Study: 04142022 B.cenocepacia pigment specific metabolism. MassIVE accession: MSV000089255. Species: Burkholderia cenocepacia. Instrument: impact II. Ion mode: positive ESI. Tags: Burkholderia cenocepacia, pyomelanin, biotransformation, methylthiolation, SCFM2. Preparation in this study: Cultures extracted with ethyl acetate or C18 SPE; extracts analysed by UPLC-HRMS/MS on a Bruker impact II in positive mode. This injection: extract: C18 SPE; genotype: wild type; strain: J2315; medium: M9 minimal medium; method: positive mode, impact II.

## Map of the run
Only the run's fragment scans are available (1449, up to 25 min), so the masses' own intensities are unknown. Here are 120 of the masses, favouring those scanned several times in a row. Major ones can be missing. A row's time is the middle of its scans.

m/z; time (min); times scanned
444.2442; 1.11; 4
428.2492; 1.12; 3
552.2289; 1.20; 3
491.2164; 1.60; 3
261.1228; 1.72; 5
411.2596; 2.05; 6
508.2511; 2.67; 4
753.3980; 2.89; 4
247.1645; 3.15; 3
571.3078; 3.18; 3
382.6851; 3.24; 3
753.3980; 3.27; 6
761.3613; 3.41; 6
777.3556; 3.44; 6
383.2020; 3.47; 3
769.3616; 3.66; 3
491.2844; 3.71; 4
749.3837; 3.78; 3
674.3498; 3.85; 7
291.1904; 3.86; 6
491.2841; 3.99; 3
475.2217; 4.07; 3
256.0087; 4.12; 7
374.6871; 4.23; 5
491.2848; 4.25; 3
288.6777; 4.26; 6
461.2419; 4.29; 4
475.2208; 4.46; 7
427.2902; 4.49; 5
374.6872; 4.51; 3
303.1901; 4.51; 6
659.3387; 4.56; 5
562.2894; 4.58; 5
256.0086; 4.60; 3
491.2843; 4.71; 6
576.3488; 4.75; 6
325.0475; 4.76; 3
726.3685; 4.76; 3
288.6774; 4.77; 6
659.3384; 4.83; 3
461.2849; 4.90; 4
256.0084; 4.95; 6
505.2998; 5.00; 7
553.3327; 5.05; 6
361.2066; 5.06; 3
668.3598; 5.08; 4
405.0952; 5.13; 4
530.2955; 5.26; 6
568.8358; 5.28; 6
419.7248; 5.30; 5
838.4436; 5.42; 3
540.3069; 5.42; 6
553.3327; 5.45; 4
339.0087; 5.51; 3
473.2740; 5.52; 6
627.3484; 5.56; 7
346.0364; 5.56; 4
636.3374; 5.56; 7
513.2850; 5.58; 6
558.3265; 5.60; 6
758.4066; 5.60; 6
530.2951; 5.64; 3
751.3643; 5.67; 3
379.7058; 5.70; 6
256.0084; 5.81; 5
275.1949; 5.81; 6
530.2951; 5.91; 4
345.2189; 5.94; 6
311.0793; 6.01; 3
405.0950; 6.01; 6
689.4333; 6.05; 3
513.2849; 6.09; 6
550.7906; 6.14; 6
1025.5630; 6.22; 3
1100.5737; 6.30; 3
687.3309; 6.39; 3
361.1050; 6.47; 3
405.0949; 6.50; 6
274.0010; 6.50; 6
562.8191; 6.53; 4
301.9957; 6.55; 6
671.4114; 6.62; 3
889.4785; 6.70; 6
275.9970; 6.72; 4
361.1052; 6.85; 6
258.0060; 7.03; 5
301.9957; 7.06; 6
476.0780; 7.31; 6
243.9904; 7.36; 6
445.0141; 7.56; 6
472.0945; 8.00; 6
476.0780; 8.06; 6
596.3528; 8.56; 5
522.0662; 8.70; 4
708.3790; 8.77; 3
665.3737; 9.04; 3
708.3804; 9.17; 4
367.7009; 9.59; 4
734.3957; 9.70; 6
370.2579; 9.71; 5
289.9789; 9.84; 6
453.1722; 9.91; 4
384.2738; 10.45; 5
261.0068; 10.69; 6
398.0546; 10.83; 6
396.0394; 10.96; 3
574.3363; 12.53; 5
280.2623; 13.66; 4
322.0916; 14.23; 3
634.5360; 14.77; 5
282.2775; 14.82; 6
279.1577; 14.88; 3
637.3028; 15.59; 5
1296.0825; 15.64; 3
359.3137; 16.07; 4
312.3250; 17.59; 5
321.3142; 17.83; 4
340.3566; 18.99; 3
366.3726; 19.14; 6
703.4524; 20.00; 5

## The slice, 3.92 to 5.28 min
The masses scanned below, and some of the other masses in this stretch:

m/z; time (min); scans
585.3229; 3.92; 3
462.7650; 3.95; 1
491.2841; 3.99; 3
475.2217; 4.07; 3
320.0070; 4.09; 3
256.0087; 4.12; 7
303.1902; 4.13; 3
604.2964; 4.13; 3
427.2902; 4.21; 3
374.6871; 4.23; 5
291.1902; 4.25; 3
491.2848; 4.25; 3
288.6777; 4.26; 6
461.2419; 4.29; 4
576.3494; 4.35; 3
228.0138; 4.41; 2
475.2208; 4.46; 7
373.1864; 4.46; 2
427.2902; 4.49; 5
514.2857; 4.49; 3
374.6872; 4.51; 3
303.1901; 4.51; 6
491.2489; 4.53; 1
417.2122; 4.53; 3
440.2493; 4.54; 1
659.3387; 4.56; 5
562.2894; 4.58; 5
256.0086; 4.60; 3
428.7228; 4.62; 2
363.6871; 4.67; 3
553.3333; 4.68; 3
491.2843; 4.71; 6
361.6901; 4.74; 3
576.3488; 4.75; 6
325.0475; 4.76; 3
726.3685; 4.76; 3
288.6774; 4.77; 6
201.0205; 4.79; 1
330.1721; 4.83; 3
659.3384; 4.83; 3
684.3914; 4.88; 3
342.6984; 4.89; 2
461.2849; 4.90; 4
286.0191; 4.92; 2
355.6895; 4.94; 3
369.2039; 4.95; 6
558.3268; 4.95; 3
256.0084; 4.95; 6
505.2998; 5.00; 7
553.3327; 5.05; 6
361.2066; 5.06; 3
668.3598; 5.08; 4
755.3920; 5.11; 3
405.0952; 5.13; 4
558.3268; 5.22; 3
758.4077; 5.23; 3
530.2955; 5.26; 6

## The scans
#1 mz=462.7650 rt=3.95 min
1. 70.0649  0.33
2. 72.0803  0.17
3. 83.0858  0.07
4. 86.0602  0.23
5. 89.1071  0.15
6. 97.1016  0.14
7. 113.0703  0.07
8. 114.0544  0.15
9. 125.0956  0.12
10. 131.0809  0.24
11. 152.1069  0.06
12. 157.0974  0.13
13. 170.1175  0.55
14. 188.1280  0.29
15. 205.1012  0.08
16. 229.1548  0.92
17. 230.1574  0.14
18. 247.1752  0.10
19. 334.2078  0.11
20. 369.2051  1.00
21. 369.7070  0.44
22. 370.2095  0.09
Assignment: By mass alone: 131.0809 C5H11N2O2+, 114.0544 C5H8NO2+, 113.0703 C5H9N2O+, 97.1016 C7H13+, 89.1071 C4H13N2+, 86.0602 C4H8NO+, 83.0858 C6H11+, 72.0803 C4H10N+, 70.0649 C4H8N+. No formula scored well. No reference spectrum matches.

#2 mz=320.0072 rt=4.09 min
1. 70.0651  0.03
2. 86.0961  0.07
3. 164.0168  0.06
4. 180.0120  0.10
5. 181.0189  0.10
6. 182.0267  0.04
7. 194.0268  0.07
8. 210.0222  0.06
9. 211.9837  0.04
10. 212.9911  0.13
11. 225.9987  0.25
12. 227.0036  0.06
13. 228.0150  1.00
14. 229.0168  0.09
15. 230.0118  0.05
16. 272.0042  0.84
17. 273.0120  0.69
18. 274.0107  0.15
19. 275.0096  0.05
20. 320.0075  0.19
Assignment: C11H14NO4S3+; most likely C11H13NO4S3 as [M+H]+. No structure assigned. Estimated probability 0.82.
Assigned peaks:
  m/z 320.0075 C11H14NO4S3+ precursor
  m/z 273.0120 C10H11NO4S2+•
  m/z 272.0042 C10H10NO4S2+ loss of CH4S
  m/z 230.0118 C9H12NS3+ loss of C2H2O4
  m/z 228.0150 C9H10NO2S2+ loss of C2H4O2S
  m/z 225.9987 C9H8NO2S2+ loss of C2H6O2S
  m/z 212.9911 C8H7NO2S2+•
  m/z 211.9837 C8H6NO2S2+ loss of C3H8O2S
  m/z 210.0222 C9H8NO3S+ loss of C2H6OS2
  m/z 194.0268 C9H8NO2S+ loss of C2H6O2S2
  m/z 182.0267 C8H8NO2S+ loss of C3H6O2S2
  m/z 181.0189 C8H7NO2S+•
  m/z 180.0120 C8H6NO2S+ loss of C3H8O2S2
  m/z 164.0168 C8H6NOS+ loss of C3H8O3S2

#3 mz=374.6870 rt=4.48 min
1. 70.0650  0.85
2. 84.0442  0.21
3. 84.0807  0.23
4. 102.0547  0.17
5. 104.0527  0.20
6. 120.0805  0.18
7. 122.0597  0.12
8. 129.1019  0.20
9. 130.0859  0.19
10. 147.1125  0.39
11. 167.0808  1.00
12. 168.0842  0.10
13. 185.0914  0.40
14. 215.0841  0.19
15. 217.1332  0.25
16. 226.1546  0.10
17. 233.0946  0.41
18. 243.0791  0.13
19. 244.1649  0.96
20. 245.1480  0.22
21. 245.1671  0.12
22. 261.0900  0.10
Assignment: By mass alone: 120.0805 C8H10N+, 102.0547 C4H8NO2+, 84.0807 C5H10N+, 84.0442 C4H6NO+, 70.0650 C4H8N+. No formula scored well. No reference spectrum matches.

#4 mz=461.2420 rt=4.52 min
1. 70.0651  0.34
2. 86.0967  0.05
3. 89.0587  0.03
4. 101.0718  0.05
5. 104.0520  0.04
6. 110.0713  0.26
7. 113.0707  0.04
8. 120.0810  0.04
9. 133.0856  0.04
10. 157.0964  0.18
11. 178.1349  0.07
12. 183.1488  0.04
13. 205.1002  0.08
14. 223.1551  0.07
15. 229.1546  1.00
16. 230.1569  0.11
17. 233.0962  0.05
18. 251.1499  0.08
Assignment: Ion formula C20H37N4O6S+; adduct and structure open. Estimated probability 1.00. Likely class: Carboxylic acids and derivatives.
Assigned peaks:
  m/z 229.1546 C11H21N2O3+
  m/z 223.1551 C11H19N4O+
  m/z 157.0964 C7H13N2O2+
  m/z 120.0810 C8H10N+
  m/z 110.0713 C5H8N3+
  m/z 104.0520 C4H10NS+
  m/z 101.0718 C4H9N2O+
  m/z 86.0967 C5H12N+
  m/z 70.0651 C4H8N+

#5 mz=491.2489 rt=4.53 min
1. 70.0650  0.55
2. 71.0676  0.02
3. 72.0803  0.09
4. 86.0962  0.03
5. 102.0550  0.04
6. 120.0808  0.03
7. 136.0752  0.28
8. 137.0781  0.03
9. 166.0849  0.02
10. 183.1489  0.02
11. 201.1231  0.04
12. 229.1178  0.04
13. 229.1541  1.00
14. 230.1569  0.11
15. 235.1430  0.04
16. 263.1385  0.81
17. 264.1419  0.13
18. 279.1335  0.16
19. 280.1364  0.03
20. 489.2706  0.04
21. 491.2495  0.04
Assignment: C24H35N4O7+; most likely C24H34N4O7 as [M+H]+. No structure assigned. Estimated probability 0.89.
Candidates for C24H34N4O7 [M+H]+, with the chance of each:
  CC(C)C(NC(=O)C(N)CCC(=O)O)C(=O)N1CCCC1C(=O)NC(Cc1ccccc1)C(=O)O (in silico): 0.10
  CCC(C)C(NC(=O)C(N)CC(=O)O)C(=O)N1CCCC1C(=O)NC(Cc1ccccc1)C(=O)O: 0.05
  CC(C)C(N)C(=O)NC(CCC(=O)O)C(=O)N1CCCC1C(=O)NC(Cc1ccccc1)C(=O)O (in silico): 0.04
  not listed: 0.81
Assigned peaks:
  m/z 491.2495 C24H35N4O7+ precursor
  m/z 279.1335 C14H19N2O4+
  m/z 263.1385 C14H19N2O3+
  m/z 235.1430 C13H19N2O2+
  m/z 229.1541 C11H21N2O3+
  m/z 229.1178 C10H17N2O4+
  m/z 136.0752 C8H10NO+
  m/z 72.0803 C4H10N+
  m/z 70.0650 C4H8N+

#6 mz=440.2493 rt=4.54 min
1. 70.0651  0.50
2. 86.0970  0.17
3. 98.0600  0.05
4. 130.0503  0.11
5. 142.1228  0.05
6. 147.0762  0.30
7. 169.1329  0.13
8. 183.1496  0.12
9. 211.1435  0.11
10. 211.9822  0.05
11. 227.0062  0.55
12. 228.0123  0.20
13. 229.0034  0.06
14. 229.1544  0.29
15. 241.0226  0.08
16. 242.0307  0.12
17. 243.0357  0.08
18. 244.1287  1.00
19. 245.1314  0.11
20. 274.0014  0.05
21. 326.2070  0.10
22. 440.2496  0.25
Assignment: C20H34N5O6+; most likely C20H33N5O6 as [M+H]+. No structure assigned. Estimated probability 0.95. Likely class: Polypeptides.
Candidates for C20H33N5O6 [M+H]+, with the chance of each:
  CC(C)C(NC(=O)C1CCCN1)C(=O)N1CCCC1C(=O)NC(CCC(N)=O)C(=O)O (in silico): 0.15
  CC(C)C(N)C(=O)N1CCCC1C(=O)N1CCCC1C(=O)NC(CCC(N)=O)C(=O)O (in silico): 0.05
  not listed: 0.80
Assigned peaks:
  m/z 440.2496 C20H34N5O6+ precursor
  m/z 326.2070 C16H28N3O4+ loss of C4H6N2O2
  m/z 244.1287 C10H18N3O4+ loss of C10H16N2O2
  m/z 243.0357 C7H7N4O6+ loss of C13H27N
  m/z 229.1544 C11H21N2O3+
  m/z 211.1435 C11H19N2O2+
  m/z 183.1496 C10H19N2O+
  m/z 169.1329 C9H17N2O+
  m/z 147.0762 C5H11N2O3+
  m/z 142.1228 C8H16NO+
  m/z 130.0503 C5H8NO3+
  m/z 98.0600 C5H8NO+
  m/z 86.0970 C5H12N+
  m/z 70.0651 C4H8N+

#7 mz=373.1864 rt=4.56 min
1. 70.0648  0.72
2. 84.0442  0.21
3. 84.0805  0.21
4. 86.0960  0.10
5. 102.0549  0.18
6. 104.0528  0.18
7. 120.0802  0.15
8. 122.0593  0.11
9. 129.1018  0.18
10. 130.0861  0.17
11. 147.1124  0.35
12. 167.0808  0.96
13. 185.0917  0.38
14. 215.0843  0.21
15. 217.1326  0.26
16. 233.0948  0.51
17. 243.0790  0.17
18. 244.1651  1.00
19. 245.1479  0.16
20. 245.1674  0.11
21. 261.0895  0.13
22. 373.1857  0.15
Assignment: By mass alone: 120.0802 C8H10N+, 102.0549 C4H8NO2+, 86.0960 C5H12N+, 84.0805 C5H10N+, 84.0442 C4H6NO+, 70.0648 C4H8N+. Candidate ion formulas, none certain: C19H25N4O4+, score 0.14. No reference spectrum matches.

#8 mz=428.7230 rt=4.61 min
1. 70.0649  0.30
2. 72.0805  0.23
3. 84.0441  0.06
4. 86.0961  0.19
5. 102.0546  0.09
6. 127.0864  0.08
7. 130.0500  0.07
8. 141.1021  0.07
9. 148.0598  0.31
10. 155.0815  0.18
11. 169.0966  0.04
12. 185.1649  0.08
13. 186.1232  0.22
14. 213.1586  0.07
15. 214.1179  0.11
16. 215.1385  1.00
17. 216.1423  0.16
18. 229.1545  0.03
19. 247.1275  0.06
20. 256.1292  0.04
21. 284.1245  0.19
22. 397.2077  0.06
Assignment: By mass alone: 130.0500 C5H8NO3+, 102.0546 C4H8NO2+, 86.0961 C5H12N+, 84.0441 C4H6NO+, 72.0805 C4H10N+, 70.0649 C4H8N+. No formula scored well. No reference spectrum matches.

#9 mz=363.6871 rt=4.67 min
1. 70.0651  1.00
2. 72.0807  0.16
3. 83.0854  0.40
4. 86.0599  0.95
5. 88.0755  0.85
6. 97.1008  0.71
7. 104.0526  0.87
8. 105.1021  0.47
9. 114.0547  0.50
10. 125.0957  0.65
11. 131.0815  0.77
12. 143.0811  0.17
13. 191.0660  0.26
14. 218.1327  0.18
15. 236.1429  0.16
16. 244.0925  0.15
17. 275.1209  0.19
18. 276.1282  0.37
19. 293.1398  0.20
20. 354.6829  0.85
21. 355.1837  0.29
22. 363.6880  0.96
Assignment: By mass alone: 114.0547 C5H8NO2+, 105.1021 C4H13N2O+, 97.1008 C7H13+, 88.0755 C4H10NO+, 86.0599 C4H8NO+, 83.0854 C6H11+, 72.0807 C4H10N+, 70.0651 C4H8N+. No formula scored well. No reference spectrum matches.

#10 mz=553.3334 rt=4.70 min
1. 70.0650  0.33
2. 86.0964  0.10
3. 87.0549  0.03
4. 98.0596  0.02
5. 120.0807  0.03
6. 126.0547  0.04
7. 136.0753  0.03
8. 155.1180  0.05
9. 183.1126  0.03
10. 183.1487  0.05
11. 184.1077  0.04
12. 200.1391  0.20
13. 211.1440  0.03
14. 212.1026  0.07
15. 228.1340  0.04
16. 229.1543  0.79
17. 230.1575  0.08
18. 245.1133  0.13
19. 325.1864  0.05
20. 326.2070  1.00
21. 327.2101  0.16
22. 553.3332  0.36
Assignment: [M+H]+ of C26H44N6O7; a weak lead is CCC(C)C(NC(=O)C(N)CC(N)=O)C(=O)N1CCCC1C(=O)N1CCCC1C(=O)NC(CC(C)C)C(=O)O or something close to it. Estimated probability 0.53. Likely class: Polypeptides.
Assigned peaks:
  m/z 553.3332 C26H45N6O7+ precursor
  m/z 326.2070 C16H28N3O4+
  m/z 325.1864 C15H25N4O4+
  m/z 229.1543 C11H21N2O3+
  m/z 212.1026 C9H14N3O3+
  m/z 200.1391 C9H18N3O2+
  m/z 183.1487 C10H19N2O+
  m/z 155.1180 C8H15N2O+
  m/z 86.0964 C5H12N+
  m/z 70.0650 C4H8N+

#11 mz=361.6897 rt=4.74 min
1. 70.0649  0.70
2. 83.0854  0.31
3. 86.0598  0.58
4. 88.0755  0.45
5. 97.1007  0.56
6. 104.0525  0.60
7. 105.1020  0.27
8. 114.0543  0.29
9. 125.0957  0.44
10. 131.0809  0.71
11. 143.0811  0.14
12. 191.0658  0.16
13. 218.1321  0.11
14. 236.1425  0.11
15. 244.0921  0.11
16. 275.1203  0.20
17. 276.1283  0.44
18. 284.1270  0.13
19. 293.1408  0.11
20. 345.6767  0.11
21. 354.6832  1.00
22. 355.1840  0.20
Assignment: By mass alone: 131.0809 C5H11N2O2+, 114.0543 C5H8NO2+, 105.1020 C4H13N2O+, 97.1007 C7H13+, 88.0755 C4H10NO+, 86.0598 C4H8NO+, 83.0854 C6H11+, 70.0649 C4H8N+. No formula scored well. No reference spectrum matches.

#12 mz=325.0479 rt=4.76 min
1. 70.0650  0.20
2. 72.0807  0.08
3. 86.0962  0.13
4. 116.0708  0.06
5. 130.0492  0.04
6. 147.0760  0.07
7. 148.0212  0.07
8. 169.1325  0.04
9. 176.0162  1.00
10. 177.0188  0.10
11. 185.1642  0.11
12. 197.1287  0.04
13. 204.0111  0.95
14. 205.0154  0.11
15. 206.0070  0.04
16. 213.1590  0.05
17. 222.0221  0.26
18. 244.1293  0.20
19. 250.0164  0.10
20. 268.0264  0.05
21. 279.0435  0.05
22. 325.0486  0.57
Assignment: C13H13N2O6S+; most likely C13H12N2O6S as [M+H]+. No structure assigned. Estimated probability 0.84. Likely class: Carboxylic acids and derivatives.
Assigned peaks:
  m/z 325.0486 C13H13N2O6S+ precursor
  m/z 279.0435 C12H11N2O4S+ loss of CH2O2
  m/z 268.0264 C11H10NO5S+ loss of C2H3NO
  m/z 250.0164 C11H8NO4S+ loss of C2H5NO2
  m/z 222.0221 C10H8NO3S+ loss of C3H5NO3
  m/z 204.0111 C10H6NO2S+ loss of C3H7NO4
  m/z 176.0162 C9H6NOS+ loss of C4H7NO5
  m/z 148.0212 C8H6NS+ loss of C5H7NO6
  m/z 70.0650 C4H8N+

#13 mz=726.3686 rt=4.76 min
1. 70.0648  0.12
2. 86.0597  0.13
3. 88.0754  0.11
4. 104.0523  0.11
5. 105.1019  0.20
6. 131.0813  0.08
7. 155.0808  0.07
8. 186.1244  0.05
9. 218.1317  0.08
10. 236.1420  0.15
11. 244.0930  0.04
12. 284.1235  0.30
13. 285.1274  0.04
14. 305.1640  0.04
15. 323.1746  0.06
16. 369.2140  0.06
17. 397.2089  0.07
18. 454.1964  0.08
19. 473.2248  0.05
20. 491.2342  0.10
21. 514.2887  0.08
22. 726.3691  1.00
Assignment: By mass alone: 105.1019 C4H13N2O+, 88.0754 C4H10NO+, 86.0597 C4H8NO+, 70.0648 C4H8N+. No formula scored well. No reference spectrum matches.

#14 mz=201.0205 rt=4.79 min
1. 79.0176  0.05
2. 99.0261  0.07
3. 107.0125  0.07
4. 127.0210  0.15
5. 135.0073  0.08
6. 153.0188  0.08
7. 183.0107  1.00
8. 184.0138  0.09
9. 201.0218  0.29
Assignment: C8H9O4S+; most likely C8H8O4S as [M+H]+. No structure assigned. Estimated probability 0.99. Likely class: Benzene and substituted derivatives.
Candidates for C8H8O4S [M+H]+, with the chance of each:
  CSc1cc(O)c(C(=O)O)cc1O (in silico): 0.07
  CSc1ccc(C(=O)O)c(O)c1O (in silico): 0.03
  CSc1cc(O)c(O)c(C(=O)O)c1 (in silico): 0.03
  not listed: 0.87
Assigned peaks:
  m/z 201.0218 C8H9O4S+ precursor
  m/z 183.0107 C8H7O3S+ loss of H2O
  m/z 153.0188 C7H5O4+ loss of CH4S
  m/z 127.0210 C6H7OS+ loss of C2H2O3
  m/z 99.0261 C5H7S+ loss of C3H2O4
  m/z 79.0176 C5H3O+ loss of C3H6O3S

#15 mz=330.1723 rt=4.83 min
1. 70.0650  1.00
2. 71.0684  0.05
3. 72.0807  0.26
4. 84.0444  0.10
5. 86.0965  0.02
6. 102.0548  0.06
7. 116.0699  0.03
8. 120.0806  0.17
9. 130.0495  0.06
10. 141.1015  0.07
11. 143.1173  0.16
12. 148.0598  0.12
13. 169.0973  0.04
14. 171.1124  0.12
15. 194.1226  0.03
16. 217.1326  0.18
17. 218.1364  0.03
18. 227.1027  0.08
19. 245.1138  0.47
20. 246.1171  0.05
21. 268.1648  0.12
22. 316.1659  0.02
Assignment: By mass alone: 130.0495 C5H8NO3+, 120.0806 C8H10N+, 102.0548 C4H8NO2+, 84.0444 C4H6NO+, 72.0807 C4H10N+, 70.0650 C4H8N+. No formula scored well. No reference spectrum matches.

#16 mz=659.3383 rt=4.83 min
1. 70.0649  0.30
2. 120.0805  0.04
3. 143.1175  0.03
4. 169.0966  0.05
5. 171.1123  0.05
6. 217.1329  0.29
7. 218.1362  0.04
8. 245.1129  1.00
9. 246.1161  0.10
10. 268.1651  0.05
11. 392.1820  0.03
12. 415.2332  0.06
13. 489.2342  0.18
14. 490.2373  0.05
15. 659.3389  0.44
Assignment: Likely CC(NC(=O)C(N)C(C)C)C(=O)N1CCCC1C(=O)NC(Cc1ccccc1)C(=O)N1CCCC1C(=O)NC(CCC(=O)O)C(=O)O or a close isomer (C32H46N6O9, [M+H]+). Estimated probability 0.79. Likely class: Carboxylic acids and derivatives.
Assigned peaks:
  m/z 659.3389 C32H47N6O9+ precursor
  m/z 268.1651 C13H22N3O3+
  m/z 217.1329 C13H17N2O+
  m/z 171.1123 C8H15N2O2+
  m/z 169.0966 C8H13N2O2+
  m/z 70.0649 C4H8N+

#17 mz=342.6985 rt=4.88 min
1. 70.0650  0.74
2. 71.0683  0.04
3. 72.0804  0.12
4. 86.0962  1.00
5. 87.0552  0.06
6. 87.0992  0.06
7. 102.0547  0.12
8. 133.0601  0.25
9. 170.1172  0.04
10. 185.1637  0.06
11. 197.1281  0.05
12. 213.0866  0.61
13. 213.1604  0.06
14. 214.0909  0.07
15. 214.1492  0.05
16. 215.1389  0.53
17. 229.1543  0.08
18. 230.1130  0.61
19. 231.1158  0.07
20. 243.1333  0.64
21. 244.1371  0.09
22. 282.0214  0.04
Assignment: By mass alone: 102.0547 C4H8NO2+, 87.0552 C3H7N2O+, 86.0962 C5H12N+, 72.0804 C4H10N+, 70.0650 C4H8N+. No formula scored well. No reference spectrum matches.

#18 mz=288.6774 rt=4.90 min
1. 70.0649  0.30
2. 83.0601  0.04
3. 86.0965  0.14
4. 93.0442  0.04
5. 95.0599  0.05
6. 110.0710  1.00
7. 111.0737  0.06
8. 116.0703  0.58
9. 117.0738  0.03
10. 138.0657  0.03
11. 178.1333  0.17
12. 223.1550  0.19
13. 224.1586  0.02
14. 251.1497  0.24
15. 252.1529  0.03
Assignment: By mass alone: 86.0965 C5H12N+, 70.0649 C4H8N+. No formula scored well. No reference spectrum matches.

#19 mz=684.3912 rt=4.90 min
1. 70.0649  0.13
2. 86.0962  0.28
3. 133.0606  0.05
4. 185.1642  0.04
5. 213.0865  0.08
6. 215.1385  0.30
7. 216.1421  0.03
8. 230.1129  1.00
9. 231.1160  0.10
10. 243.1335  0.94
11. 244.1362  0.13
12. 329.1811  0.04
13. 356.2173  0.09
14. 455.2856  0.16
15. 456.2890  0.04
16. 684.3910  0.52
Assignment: C31H54N7O10+; most likely C31H53N7O10 as [M+H]+. No structure assigned. Estimated probability 0.97. Likely class: Carboxylic acids and derivatives.
Assigned peaks:
  m/z 684.3910 C31H54N7O10+ precursor
  m/z 215.1385 C10H19N2O3+
  m/z 185.1642 C10H21N2O+
  m/z 133.0606 C4H9N2O3+
  m/z 86.0962 C5H12N+
  m/z 70.0649 C4H8N+

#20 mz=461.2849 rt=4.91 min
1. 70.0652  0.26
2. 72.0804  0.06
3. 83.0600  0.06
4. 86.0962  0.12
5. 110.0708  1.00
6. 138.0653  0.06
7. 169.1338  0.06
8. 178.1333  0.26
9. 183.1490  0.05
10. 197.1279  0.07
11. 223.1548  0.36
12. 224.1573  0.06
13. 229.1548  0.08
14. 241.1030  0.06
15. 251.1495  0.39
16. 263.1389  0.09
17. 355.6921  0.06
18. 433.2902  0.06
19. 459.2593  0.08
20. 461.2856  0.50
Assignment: By mass alone: 169.1338 C9H17N2O+, 138.0653 C6H8N3O+, 86.0962 C5H12N+, 83.0600 C4H7N2+, 72.0804 C4H10N+, 70.0652 C4H8N+. No formula scored well. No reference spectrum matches.

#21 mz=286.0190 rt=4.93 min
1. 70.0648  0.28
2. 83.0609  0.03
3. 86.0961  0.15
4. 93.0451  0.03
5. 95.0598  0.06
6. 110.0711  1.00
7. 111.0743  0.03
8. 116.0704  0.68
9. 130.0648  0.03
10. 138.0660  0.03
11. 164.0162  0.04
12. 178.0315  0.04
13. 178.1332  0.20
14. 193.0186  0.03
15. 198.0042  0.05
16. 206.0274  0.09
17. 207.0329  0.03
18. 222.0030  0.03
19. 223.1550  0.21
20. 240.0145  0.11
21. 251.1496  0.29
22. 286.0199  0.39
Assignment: Tentative composition C11H12NO4S2+. A better scan would help confirm this. Some main peaks are unassigned, so the spectrum may be mixed.

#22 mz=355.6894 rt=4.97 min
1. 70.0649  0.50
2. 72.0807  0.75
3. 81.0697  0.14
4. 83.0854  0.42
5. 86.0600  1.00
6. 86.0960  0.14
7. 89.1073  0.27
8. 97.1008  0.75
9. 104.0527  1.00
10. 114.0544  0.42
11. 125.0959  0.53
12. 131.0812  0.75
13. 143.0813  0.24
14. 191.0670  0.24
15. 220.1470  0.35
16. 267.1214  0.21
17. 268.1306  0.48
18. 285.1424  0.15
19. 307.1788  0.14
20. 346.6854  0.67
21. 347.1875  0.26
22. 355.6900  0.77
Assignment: By mass alone: 114.0544 C5H8NO2+, 97.1008 C7H13+, 89.1073 C4H13N2+, 86.0960 C5H12N+, 86.0600 C4H8NO+, 83.0854 C6H11+, 81.0697 C6H9+, 72.0807 C4H10N+, 70.0649 C4H8N+. No formula scored well. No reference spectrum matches.

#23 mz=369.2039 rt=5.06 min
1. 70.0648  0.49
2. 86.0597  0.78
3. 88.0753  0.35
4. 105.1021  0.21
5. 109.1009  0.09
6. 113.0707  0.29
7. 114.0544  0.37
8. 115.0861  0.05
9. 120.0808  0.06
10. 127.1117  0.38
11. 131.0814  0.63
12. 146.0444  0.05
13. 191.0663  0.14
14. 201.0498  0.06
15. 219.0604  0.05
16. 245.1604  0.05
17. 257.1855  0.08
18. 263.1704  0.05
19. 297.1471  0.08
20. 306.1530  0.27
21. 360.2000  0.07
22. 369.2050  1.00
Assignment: By mass alone: 120.0808 C8H10N+, 115.0861 C5H11N2O+, 114.0544 C5H8NO2+, 113.0707 C5H9N2O+, 109.1009 C8H13+, 105.1021 C4H13N2O+, 88.0753 C4H10NO+, 86.0597 C4H8NO+, 70.0648 C4H8N+. No formula scored well. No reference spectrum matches.

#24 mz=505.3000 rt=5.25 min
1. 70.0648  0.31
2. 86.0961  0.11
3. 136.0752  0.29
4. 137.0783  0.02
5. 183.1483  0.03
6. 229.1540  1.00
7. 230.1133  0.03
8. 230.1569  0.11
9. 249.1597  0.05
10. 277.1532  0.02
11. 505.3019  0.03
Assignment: [M+H]+ of C26H40N4O6; a weak lead is CCC(C)C(NC(=O)C1CCCN1C(=O)C(NC(=O)C(N)Cc1ccc(O)cc1)C(C)CC)C(=O)O or something close to it. Estimated probability 0.53.
Assigned peaks:
  m/z 505.3019 C26H41N4O6+ precursor
  m/z 249.1597 C14H21N2O2+
  m/z 229.1540 C11H21N2O3+
  m/z 136.0752 C8H10NO+
  m/z 86.0961 C5H12N+
  m/z 70.0648 C4H8N+

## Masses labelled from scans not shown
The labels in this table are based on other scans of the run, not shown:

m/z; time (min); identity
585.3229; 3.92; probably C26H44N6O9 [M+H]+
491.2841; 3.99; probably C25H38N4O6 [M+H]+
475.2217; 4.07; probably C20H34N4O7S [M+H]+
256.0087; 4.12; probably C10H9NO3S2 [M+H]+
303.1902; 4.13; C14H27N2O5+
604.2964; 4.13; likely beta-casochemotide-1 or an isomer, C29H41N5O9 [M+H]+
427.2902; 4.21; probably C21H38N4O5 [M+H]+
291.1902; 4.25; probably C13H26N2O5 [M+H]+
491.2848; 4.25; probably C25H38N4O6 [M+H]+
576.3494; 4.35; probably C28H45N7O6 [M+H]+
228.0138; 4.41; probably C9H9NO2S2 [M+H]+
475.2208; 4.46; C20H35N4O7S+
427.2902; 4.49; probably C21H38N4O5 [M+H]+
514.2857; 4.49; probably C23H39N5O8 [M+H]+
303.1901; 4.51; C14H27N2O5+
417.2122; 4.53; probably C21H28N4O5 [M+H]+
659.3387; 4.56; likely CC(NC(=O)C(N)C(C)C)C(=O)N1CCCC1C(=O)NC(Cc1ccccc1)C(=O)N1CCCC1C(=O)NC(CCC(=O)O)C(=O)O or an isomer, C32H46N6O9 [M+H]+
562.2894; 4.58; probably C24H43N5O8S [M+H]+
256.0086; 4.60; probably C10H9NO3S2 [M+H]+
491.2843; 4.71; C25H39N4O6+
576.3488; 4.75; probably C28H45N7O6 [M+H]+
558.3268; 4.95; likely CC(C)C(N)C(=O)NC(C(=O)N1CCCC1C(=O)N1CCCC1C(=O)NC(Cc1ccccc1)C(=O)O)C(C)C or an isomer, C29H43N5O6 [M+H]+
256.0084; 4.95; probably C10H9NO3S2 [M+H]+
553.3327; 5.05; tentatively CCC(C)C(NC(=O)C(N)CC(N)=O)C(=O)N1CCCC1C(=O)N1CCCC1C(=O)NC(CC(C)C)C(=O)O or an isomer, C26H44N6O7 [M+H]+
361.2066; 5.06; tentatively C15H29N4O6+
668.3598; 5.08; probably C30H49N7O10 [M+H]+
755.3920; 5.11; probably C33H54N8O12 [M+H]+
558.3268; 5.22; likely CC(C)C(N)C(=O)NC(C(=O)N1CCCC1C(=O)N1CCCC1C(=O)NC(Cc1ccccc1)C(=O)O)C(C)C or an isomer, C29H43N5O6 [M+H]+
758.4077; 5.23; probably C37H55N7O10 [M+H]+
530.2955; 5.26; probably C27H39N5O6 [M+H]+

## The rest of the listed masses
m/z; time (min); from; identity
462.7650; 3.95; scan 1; not assigned
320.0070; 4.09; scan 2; probably C11H13NO4S3 [M+H]+
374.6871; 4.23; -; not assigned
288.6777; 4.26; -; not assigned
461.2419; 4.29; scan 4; C20H37N4O6S+
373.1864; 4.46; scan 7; not assigned
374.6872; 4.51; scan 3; not assigned
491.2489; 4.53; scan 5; probably C24H34N4O7 [M+H]+
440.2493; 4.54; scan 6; probably C20H33N5O6 [M+H]+
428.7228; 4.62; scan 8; not assigned
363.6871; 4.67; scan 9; not assigned
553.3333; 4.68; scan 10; tentatively CCC(C)C(NC(=O)C(N)CC(N)=O)C(=O)N1CCCC1C(=O)N1CCCC1C(=O)NC(CC(C)C)C(=O)O or an isomer, C26H44N6O7 [M+H]+
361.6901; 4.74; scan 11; not assigned
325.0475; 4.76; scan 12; probably C13H12N2O6S [M+H]+
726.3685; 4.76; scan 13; not assigned
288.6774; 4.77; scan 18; not assigned
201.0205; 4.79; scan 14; probably C8H8O4S [M+H]+
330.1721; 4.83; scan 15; not assigned
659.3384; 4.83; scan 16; likely CC(NC(=O)C(N)C(C)C)C(=O)N1CCCC1C(=O)NC(Cc1ccccc1)C(=O)N1CCCC1C(=O)NC(CCC(=O)O)C(=O)O or an isomer, C32H46N6O9 [M+H]+
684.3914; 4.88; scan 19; probably C31H53N7O10 [M+H]+
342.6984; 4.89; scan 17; not assigned
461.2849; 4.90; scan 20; not assigned
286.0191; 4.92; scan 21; tentatively C11H12NO4S2+ (the spectrum may be mixed)
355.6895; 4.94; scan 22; not assigned
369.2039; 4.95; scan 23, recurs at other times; not assigned (perhaps background, or a peak's tail)
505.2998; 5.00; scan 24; tentatively CCC(C)C(NC(=O)C1CCCN1C(=O)C(NC(=O)C(N)Cc1ccc(O)cc1)C(C)CC)C(=O)O or an isomer, C26H40N4O6 [M+H]+
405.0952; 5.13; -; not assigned